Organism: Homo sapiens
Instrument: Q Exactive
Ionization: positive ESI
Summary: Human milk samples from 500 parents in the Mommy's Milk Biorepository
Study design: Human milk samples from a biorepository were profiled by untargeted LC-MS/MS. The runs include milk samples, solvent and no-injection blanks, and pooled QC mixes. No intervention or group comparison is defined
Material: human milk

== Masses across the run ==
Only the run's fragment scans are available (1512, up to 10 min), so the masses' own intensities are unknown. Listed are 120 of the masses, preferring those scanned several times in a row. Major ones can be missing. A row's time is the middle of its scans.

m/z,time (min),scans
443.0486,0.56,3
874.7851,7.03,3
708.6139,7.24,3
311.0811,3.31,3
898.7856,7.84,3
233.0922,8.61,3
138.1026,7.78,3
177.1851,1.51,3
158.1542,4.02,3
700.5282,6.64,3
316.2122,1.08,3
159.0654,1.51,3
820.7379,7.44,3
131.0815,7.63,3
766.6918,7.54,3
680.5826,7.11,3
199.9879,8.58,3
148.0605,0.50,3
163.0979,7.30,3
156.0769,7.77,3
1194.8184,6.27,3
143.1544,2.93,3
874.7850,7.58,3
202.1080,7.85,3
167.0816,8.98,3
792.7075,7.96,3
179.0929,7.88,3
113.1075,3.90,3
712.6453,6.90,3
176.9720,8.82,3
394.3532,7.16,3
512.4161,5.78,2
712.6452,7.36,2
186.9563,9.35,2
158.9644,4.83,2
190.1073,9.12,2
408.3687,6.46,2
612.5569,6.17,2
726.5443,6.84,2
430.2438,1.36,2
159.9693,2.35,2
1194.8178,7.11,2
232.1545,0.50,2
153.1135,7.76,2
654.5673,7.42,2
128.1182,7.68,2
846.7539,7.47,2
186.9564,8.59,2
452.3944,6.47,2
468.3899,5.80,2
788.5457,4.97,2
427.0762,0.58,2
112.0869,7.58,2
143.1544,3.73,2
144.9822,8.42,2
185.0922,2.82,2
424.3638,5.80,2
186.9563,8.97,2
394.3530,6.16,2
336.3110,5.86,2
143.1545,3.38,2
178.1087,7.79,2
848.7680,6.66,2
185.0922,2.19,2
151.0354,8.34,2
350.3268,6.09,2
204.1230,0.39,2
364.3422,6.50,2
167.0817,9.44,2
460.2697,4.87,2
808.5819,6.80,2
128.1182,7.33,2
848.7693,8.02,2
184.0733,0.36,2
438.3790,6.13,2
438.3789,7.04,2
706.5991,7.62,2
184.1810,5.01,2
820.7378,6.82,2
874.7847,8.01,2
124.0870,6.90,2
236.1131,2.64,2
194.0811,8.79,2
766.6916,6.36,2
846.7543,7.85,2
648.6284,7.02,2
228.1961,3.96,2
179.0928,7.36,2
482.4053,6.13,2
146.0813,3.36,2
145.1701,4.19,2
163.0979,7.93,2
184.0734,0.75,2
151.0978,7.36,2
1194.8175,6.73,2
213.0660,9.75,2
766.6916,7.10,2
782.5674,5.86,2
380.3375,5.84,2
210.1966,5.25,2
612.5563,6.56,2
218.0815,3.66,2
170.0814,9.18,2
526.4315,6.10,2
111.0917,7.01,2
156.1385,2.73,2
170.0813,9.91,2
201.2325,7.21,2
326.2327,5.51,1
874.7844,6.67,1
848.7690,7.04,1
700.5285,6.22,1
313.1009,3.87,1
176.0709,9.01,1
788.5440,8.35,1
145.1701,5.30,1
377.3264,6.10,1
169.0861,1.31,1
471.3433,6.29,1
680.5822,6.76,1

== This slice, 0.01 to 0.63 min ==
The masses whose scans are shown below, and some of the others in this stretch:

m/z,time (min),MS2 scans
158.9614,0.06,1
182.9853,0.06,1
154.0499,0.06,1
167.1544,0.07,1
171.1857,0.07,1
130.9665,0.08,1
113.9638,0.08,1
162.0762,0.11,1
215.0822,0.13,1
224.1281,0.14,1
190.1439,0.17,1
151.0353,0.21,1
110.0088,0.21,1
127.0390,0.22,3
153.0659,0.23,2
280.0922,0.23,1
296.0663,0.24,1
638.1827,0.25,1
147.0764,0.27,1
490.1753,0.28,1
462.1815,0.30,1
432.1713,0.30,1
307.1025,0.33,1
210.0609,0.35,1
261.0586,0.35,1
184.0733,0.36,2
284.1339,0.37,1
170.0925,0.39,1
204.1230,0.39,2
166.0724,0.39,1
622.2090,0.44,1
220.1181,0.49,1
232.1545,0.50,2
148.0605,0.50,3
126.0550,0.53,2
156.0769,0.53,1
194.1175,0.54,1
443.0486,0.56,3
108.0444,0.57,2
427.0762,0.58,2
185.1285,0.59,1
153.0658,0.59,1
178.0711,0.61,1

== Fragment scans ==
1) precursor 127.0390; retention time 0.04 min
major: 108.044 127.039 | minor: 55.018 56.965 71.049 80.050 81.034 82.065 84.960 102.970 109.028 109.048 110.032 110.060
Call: The ion is C6H7O3+.

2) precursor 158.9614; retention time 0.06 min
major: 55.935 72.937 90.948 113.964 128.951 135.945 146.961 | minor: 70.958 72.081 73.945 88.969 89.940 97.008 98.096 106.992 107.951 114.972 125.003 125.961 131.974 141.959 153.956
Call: Reads as salt cluster ion. Confidence 0.80.

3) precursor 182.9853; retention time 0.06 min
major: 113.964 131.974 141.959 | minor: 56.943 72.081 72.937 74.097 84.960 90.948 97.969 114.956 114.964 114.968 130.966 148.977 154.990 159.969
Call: Reads as inorganic or metal-containing ion. Confidence 0.80.

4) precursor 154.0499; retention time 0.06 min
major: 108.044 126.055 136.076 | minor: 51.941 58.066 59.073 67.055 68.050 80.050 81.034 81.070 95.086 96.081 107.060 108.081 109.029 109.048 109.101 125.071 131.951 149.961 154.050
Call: Likely formula C7H7NO3 ([M+H]+, ion C7H8NO3+). Confidence 0.81.
Peak assignments:
  67.055 = C5H7+ (C2HNO3 lost)
  68.050 = C4H6N+ (C3H2O3 lost)
  80.050 = C5H6N+ (C2H2O3 lost)
  81.034 = C5H5O+ (C2H3NO2 lost)
  108.044 = C6H6NO+ (CH2O2 lost)
  109.029 = C6H5O2+ (CH3NO lost)
  126.055 = C6H8NO2+ (CO lost)
  154.050 = C7H8NO3+ precursor

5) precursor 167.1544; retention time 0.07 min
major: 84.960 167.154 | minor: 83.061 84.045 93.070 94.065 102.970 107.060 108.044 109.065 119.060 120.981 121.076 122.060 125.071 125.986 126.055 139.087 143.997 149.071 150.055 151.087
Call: Best ion formula, uncertain: C10H19N2+. The call may need more than this one scan. Some main peaks are unassigned, so the spectrum may be mixed.

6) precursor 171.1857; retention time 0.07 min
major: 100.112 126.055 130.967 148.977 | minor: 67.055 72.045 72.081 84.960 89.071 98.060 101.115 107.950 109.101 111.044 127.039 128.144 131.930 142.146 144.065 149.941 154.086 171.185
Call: Likely formula C10H22N2 ([M+H]+, ion C10H23N2+). This scan alone may not settle the call. Confidence 0.84.
Peak assignments:
  67.055 = C5H7+
  72.081 = C4H10N+ (C6H13N lost)
  100.112 = C6H14N+ (C4H9N lost)
  128.144 = C8H18N+ (C2H5N lost)
  171.185 = C10H23N2+ precursor

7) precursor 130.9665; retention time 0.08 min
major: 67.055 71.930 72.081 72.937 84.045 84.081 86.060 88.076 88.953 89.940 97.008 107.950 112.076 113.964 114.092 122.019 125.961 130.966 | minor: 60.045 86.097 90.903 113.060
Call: Likely iron adduct ion: FeC2H5NO2+. This scan alone may not settle the call. Confidence 0.95.

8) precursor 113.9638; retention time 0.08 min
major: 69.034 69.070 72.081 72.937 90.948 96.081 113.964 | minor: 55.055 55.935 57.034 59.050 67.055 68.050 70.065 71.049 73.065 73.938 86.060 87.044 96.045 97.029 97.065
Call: Likely iron adduct ion: FeC2H4NO+. This scan alone may not settle the call. Confidence 0.95.

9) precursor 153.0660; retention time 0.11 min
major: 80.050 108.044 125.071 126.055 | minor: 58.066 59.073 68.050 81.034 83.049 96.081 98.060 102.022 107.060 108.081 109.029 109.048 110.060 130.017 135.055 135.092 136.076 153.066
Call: Likely formula C7H8N2O2 ([M+H]+, ion C7H9N2O2+). Confidence 0.85.
Peak assignments:
  68.050 = C4H6N+ (C3H3NO2 lost)
  80.050 = C5H6N+ (C2H3NO2 lost)
  81.034 = C5H5O+ (C2H4N2O lost)
  98.060 = C5H8NO+ (C2HNO lost)
  107.060 = C6H7N2+ (CH2O2 lost)
  108.044 = C6H6NO+ (CH3NO lost)
  109.029 = C6H5O2+ (CH4N2 lost)
  125.071 = C6H9N2O+ (CO lost)
  126.055 = C6H8NO2+ (HCN lost)
  135.055 = C7H7N2O+ (H2O lost)
  153.066 = C7H9N2O2+ precursor

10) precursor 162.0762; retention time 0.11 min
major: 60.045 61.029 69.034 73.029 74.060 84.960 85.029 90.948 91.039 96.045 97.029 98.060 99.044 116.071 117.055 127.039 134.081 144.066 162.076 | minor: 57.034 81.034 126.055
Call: The ion is C6H12NO4+. Confidence 1.00.
Peak assignments:
  57.034 = C3H5O+
  60.045 = C2H6NO+
  61.029 = C2H5O2+
  69.034 = C4H5O+ (C2H7NO3 lost)
  73.029 = C3H5O2+ (C3H7NO2 lost)
  74.060 = C3H8NO+ (C3H4O3 lost)
  81.034 = C5H5O+
  85.029 = C4H5O2+ (C2H7NO2 lost)
  91.039 = C3H7O3+ (C3H5NO lost)
  96.045 = C5H6NO+
  97.029 = C5H5O2+
  98.060 = C5H8NO+ (CH2O2 + H2O lost)
  99.044 = C5H7O2+ (CH5NO2 lost)
  116.071 = C5H10NO2+ (CH2O2 lost)
  117.055 = C5H9O3+ (CH3NO lost)
  126.055 = C6H8NO2+ (2 H2O lost)
  127.039 = C6H7O3+ (H2O + NH3 lost)
  134.081 = C5H12NO3+ (CO lost)
  144.066 = C6H10NO3+ (H2O lost)
  162.076 = C6H12NO4+ precursor

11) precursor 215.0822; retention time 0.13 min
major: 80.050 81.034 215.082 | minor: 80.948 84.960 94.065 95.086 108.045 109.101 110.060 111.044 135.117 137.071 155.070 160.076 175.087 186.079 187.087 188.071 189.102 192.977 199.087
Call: The ion is C12H11N2O2+. Confidence 0.98.
Peak assignments:
  80.050 = C5H6N+
  81.034 = C5H5O+
  94.065 = C6H8N+
  108.045 = C6H6NO+
  110.060 = C6H8NO+
  111.044 = C6H7O2+
  160.076 = C10H10NO+ (C2HNO lost)
  187.087 = C11H11N2O+ (CO lost)
  188.071 = C11H10NO2+ (HCN lost)
  215.082 = C12H11N2O2+ precursor

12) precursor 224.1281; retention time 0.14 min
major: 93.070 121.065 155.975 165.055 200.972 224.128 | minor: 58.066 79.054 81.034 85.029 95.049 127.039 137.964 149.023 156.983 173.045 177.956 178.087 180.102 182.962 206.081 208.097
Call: The ion is C12H18NO3+. Confidence 1.00.
Peak assignments:
  58.066 = C3H8N+
  79.054 = C6H7+
  81.034 = C5H5O+
  85.029 = C4H5O2+
  93.070 = C7H9+
  95.049 = C6H7O+
  121.065 = C8H9O+
  127.039 = C6H7O3+ (C6H11N lost)
  165.055 = C9H9O3+ (C3H9N lost)
  178.087 = C10H12NO2+ (C2H6O lost)
  180.102 = C10H14NO2+ (C2H4O lost)
  208.097 = C11H14NO3+ (CH4 lost)
  224.128 = C12H18NO3+ precursor

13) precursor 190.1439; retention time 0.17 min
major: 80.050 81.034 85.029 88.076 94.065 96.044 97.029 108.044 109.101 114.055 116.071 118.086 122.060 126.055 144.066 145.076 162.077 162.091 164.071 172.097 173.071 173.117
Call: The ion is C9H20NO3+. Confidence 0.94.
Peak assignments:
  81.034 = C5H5O+
  85.029 = C4H5O2+
  97.029 = C5H5O2+
  109.101 = C8H13+
  173.117 = C9H17O3+ (NH3 lost)

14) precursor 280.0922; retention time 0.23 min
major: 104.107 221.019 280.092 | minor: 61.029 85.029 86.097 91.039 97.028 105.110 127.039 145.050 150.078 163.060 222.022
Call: Glycero-3-phosphocholine, C[N+](C)(C)CCOP(=O)([O-])OCC(O)CO; C8H20NO6P, [M+Na]+. No standard was run. Confidence 0.97. Class: Glycerophospholipids.
Peak assignments:
  85.029 = C4H5O2+
  86.097 = C5H12N+
  104.107 = C5H14NO+ choline
  221.019 = C5H11NaO6P+ (piece *CCOP(=O)([O-])OCC(O)CO)
  280.092 = C8H20NNaO6P+ precursor
Possible structures for C8H20NO6P [M+Na]+ (probability):
  Glycero-3-phosphocholine, C[N+](C)(C)CCOP(=O)([O-])OCC(O)CO: 0.97
  not listed: 0.03

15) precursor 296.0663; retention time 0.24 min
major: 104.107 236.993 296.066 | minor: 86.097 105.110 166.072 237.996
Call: Appears at about the same time as scan 14, and the two masses fit one molecule, C8H20NO6P, as [M+Na]+ there and [M+K]+ here. Glycero-3-phosphocholine, C[N+](C)(C)CCOP(=O)([O-])OCC(O)CO; C8H20NO6P, [M+K]+. No standard was run. Confidence 0.95. Class: Glycerophospholipids.
Peak assignments:
  86.097 = C5H12N+
  104.107 = C5H14NO+ choline
  236.993 = C5H11KO6P+ (piece *CCOP(=O)([O-])OCC(O)CO)
  296.066 = C8H20KNO6P+ precursor
Possible structures for C8H20NO6P [M+K]+ (probability):
  Glycero-3-phosphocholine, C[N+](C)(C)CCOP(=O)([O-])OCC(O)CO: 0.95
  not listed: 0.05

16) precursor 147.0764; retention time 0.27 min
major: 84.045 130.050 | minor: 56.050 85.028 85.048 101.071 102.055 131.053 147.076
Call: Neutral formula C5H10N2O3 ([M+H]+); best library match Glutamine, SMILES N=C(O)CCC(N)C(=O)O.
Peak assignments:
  56.050 = C3H6N+ (C2H5NO3 lost)
  84.045 = C4H6NO+ (CH5NO2 lost)
  85.028 = C4H5O2+ (CH6N2O lost)
  101.071 = C4H9N2O+ (CH2O2 lost)
  102.055 = C4H8NO2+ (CH3NO lost)
  130.050 = C5H8NO3+ (NH3 lost)
  147.076 = C5H11N2O3+ precursor

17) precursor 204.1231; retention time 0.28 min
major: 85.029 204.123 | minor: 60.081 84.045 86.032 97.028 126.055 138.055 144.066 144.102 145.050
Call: C9H18NO4, seen as [M]+. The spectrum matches Acetylcarnitine, CC(=O)OC(CC(=O)O)C[N+](C)(C)C (MSI level 2). Lipid shorthand: CAR 2:0. Class: Lipids and lipid-like molecules > Fatty Acyls.
Peak assignments:
  60.081 = C3H10N+ protonated trimethylamine
  85.029 = C4H5O2+ acylcarnitine marker
  144.102 = C7H14NO2+ (C2H4O2 lost)
  145.050 = C6H9O4+ (piece *CC(CC(=O)O)OC(C)=O)
  204.123 = C9H18NO4+ precursor

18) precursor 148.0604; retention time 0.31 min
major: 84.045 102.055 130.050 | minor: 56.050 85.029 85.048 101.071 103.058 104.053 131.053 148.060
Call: Neutral formula C5H9NO4 ([M+H]+); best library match glutamic acid, SMILES OC(=O)CCC(N)C(=O)O.
Peak assignments:
  56.050 = C3H6N+ (C2H4O4 lost)
  84.045 = C4H6NO+ (CH2O2 + H2O lost)
  85.029 = C4H5O2+ (CH5NO2 lost)
  102.055 = C4H8NO2+ (CH2O2 lost)
  130.050 = C5H8NO3+ (H2O lost)
  148.060 = C5H10NO4+ precursor

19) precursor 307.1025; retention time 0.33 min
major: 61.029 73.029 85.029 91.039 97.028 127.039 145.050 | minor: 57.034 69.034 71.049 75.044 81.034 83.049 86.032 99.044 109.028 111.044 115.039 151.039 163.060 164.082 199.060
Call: Level 3: related to the [M+H-H2O]+ ion of Melibiose, OCC1OC(OCC2OC(O)C(O)C(O)C2O)C(O)C(O)C1O, with -H2O (-18.0106 Da). Ion formula C12H19O9+. The scaffold is a hypothesis.
Peak assignments:
  57.034 = C3H5O+
  61.029 = C2H5O2+
  69.034 = C4H5O+
  71.049 = C4H7O+
  73.029 = C3H5O2+
  81.034 = C5H5O+
  85.029 = C4H5O2+
  91.039 = C3H7O3+
  97.028 = C5H5O2+
  99.044 = C5H7O2+
  109.028 = C6H5O2+
  115.039 = C5H7O3+
  127.039 = C6H7O3+
  145.050 = C6H9O4+
  163.060 = C6H11O5+

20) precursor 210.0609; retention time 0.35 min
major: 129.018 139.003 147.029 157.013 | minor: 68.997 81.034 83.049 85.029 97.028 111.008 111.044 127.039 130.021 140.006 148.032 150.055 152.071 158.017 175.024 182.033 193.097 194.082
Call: Level 2: Citric acid | C6H8O7 | [M+NH4]+ | O=C(O)CC(O)(CC(=O)O)C(=O)O. (Carboxylic acids and derivatives).
Peak assignments:
  68.997 = C3HO2+
  111.008 = C5H3O3+
  129.018 = C5H5O4+
  147.029 = C5H7O5+ (CH5NO2 lost)
  157.013 = C6H5O5+ (2 H2O + NH3 lost)
  175.024 = C6H7O6+ (H2O + NH3 lost)

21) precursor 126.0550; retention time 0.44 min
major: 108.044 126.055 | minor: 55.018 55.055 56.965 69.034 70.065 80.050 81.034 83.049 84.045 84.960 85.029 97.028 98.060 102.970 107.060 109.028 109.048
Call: The ion is C6H8NO2+. Confidence 1.00. Class: Phenols.
Peak assignments:
  80.050 = C5H6N+ (CH2O2 lost)
  81.034 = C5H5O+ (CH3NO lost)
  108.044 = C6H6NO+ (H2O lost)
  109.028 = C6H5O2+ (NH3 lost)
  126.055 = C6H8NO2+ precursor

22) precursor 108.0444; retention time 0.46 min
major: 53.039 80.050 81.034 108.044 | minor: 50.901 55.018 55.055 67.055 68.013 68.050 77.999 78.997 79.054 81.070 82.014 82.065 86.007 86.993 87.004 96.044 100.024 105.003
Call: The ion is C6H6NO+. Confidence 0.99.
Peak assignments:
  53.039 = C4H5+ (C2HNO lost)
  55.018 = C3H3O+ (C3H3N lost)
  68.013 = C3H2NO+ (C3H4 lost)
  80.050 = C5H6N+ (CO lost)
  81.034 = C5H5O+ (HCN lost)
  108.044 = C6H6NO+ precursor
Possible structures (probability):
  3-amino-4-hydroxycyclohexa-2,5-dien-1-one, NC1=CC(=O)C=CC1O as [M+H-H2O]+: 0.18
  Pyridine-3-carbaldehyde, O=Cc1cccnc1 as [M+H]+: 0.05
  not listed: 0.77

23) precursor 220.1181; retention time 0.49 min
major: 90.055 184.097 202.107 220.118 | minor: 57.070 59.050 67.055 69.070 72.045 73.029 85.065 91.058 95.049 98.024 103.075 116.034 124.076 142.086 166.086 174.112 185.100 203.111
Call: [M+H]+, C9H17NO5, CC(C)(CO)C(O)C(=O)NCCC(=O)O, pantothenic acid [level 2].
Peak assignments:
  57.070 = C4H9+
  59.050 = C3H7O+
  67.055 = C5H7+
  69.070 = C5H9+
  72.045 = C3H6NO+
  73.029 = C3H5O2+
  85.065 = C5H9O+
  90.055 = C3H8NO2+
  95.049 = C6H7O+
  98.024 = C4H4NO2+
  103.075 = C5H11O2+ (piece *C(O)C(C)(C)CO)
  116.034 = C4H6NO3+ (piece *C(=O)NCCC(=O)O)
  124.076 = C7H10NO+
  142.086 = C7H12NO2+ (C2H6O3 lost)
  166.086 = C9H12NO2+ (3 H2O lost)
  174.112 = C8H16NO3+ (CH2O2 lost)
  184.097 = C9H14NO3+ (2 H2O lost)
  202.107 = C9H16NO4+ (H2O lost)
  220.118 = C9H18NO5+ precursor

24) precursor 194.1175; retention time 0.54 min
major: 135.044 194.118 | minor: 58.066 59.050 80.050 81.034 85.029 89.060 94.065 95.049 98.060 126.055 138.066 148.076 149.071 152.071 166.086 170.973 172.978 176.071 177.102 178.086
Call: The ion is C11H16NO2+. Confidence 0.99.
Peak assignments:
  58.066 = C3H8N+
  59.050 = C3H7O+
  80.050 = C5H6N+
  81.034 = C5H5O+
  85.029 = C4H5O2+
  94.065 = C6H8N+
  95.049 = C6H7O+ (C5H9NO lost)
  98.060 = C5H8NO+ (C6H8O lost)
  126.055 = C6H8NO2+ (C5H8 lost)
  135.044 = C8H7O2+ (C3H9N lost)
  148.076 = C9H10NO+ (C2H6O lost)
  152.071 = C8H10NO2+ (C3H6 lost)
  166.086 = C9H12NO2+ (C2H4 lost)
  178.086 = C10H12NO2+ (CH4 lost)
  194.118 = C11H16NO2+ precursor
Possible structures (probability):
  (3-carboxyphenyl)methyl-trimethylazanium, C[N+](C)(C)Cc1cccc(C(=O)O)c1 as [M]+: 0.21
  (4-carboxyphenyl)methyl-trimethylazanium, C[N+](C)(C)Cc1ccc(C(=O)O)cc1 as [M]+: 0.15
  1,3-Benzodioxolylbutanamine, CCC(N)Cc1ccc2c(c1)OCO2 as [M+H]+: 0.08
  C[N+](C)(C)Cc1ccc2c(c1)OCO2 as [M]+ (in silico): 0.03
  not listed: 0.53

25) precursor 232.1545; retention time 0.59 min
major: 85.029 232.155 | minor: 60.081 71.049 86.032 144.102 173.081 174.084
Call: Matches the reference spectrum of CAR 4:0: C11H21NO4, ion [M+H]+.
Peak assignments:
  60.081 = C3H10N+
  71.049 = C4H7O+
  85.029 = C4H5O2+
  144.102 = C7H14NO2+ (C4H8O2 lost)
  173.081 = C8H13O4+ (C3H9N lost)
  232.155 = C11H22NO4+ precursor

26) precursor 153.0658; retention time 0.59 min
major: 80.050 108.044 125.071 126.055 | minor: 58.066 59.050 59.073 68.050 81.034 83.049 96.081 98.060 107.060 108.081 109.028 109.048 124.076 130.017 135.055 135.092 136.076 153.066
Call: Likely formula C7H8N2O2 ([M+H]+, ion C7H9N2O2+). Confidence 0.85.
Peak assignments:
  59.050 = C3H7O+ (C4H2N2O lost)
  68.050 = C4H6N+ (C3H3NO2 lost)
  80.050 = C5H6N+ (C2H3NO2 lost)
  81.034 = C5H5O+ (C2H4N2O lost)
  107.060 = C6H7N2+ (CH2O2 lost)
  108.044 = C6H6NO+ (CH3NO lost)
  109.028 = C6H5O2+ (CH4N2 lost)
  125.071 = C6H9N2O+ (CO lost)
  126.055 = C6H8NO2+ (HCN lost)
  135.055 = C7H7N2O+ (H2O lost)
  153.066 = C7H9N2O2+ precursor

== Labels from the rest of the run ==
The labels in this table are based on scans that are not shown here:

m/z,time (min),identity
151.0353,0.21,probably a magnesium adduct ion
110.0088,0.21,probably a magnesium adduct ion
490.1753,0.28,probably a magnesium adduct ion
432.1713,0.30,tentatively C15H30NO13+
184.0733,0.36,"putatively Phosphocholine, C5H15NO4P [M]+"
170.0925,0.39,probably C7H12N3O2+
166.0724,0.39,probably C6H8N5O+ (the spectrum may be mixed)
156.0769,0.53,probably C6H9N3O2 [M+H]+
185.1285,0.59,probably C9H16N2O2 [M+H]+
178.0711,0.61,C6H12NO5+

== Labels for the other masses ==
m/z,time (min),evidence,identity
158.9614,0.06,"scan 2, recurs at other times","probably a salt cluster ion (perhaps background, or a peak's tail)"
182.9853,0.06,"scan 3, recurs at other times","probably an inorganic or metal-containing ion (perhaps background, or a peak's tail)"
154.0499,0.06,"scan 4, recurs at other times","probably C7H7NO3 [M+H]+ (perhaps background, or a peak's tail)"
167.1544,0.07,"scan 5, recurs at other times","tentatively C10H19N2+ (the spectrum may be mixed) (perhaps background, or a peak's tail)"
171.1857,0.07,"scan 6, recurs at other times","probably C10H22N2 [M+H]+ (perhaps background, or a peak's tail)"
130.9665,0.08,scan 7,probably an iron adduct ion
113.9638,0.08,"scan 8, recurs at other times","probably an iron adduct ion (perhaps background, or a peak's tail)"
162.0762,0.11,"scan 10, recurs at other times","C6H12NO4+ (perhaps background, or a peak's tail)"
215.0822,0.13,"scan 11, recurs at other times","C12H11N2O2+ (perhaps background, or a peak's tail)"
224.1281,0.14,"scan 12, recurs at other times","C12H18NO3+ (perhaps background, or a peak's tail)"
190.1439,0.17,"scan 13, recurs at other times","C9H20NO3+ (perhaps background, or a peak's tail)"
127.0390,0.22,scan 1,probably C6H7O3+
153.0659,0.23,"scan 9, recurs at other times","probably C7H8N2O2 [M+H]+ (perhaps background, or a peak's tail)"
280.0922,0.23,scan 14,"Glycero-3-phosphocholine, C8H20NO6P [M+Na]+"
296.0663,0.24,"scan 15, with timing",probably [M+K]+ of the molecule that gives 280.0922 (Glycero-3-phosphocholine)
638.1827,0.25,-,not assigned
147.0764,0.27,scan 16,"putatively Glutamine, C5H10N2O3 [M+H]+"
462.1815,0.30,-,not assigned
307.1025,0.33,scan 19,C12H19O9+
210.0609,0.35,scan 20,"putatively Citric acid, C6H8O7 [M+NH4]+"
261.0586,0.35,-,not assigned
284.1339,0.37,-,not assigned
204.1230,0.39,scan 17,"putatively Acetylcarnitine, C9H18NO4 [M]+"
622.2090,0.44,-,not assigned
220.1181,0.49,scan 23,"putatively pantothenic acid, C9H17NO5 [M+H]+"
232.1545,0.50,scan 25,"putatively CAR 4:0, C11H21NO4 [M+H]+"
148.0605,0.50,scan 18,"putatively glutamic acid, C5H9NO4 [M+H]+"
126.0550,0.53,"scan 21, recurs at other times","C6H8NO2+ (perhaps background, or a peak's tail)"
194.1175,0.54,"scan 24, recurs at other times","C11H16NO2+ (perhaps background, or a peak's tail)"
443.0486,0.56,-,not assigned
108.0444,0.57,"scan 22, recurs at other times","C6H6NO+ (perhaps background, or a peak's tail)"
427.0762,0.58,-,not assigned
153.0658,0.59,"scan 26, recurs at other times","probably C7H8N2O2 [M+H]+ (perhaps background, or a peak's tail)"

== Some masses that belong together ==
- At 0.23 min, 2 masses probably come from one molecule, Glycero-3-phosphocholine (C8H20NO6P): 280.0922 [M+Na]+ and 296.0663 [M+K]+.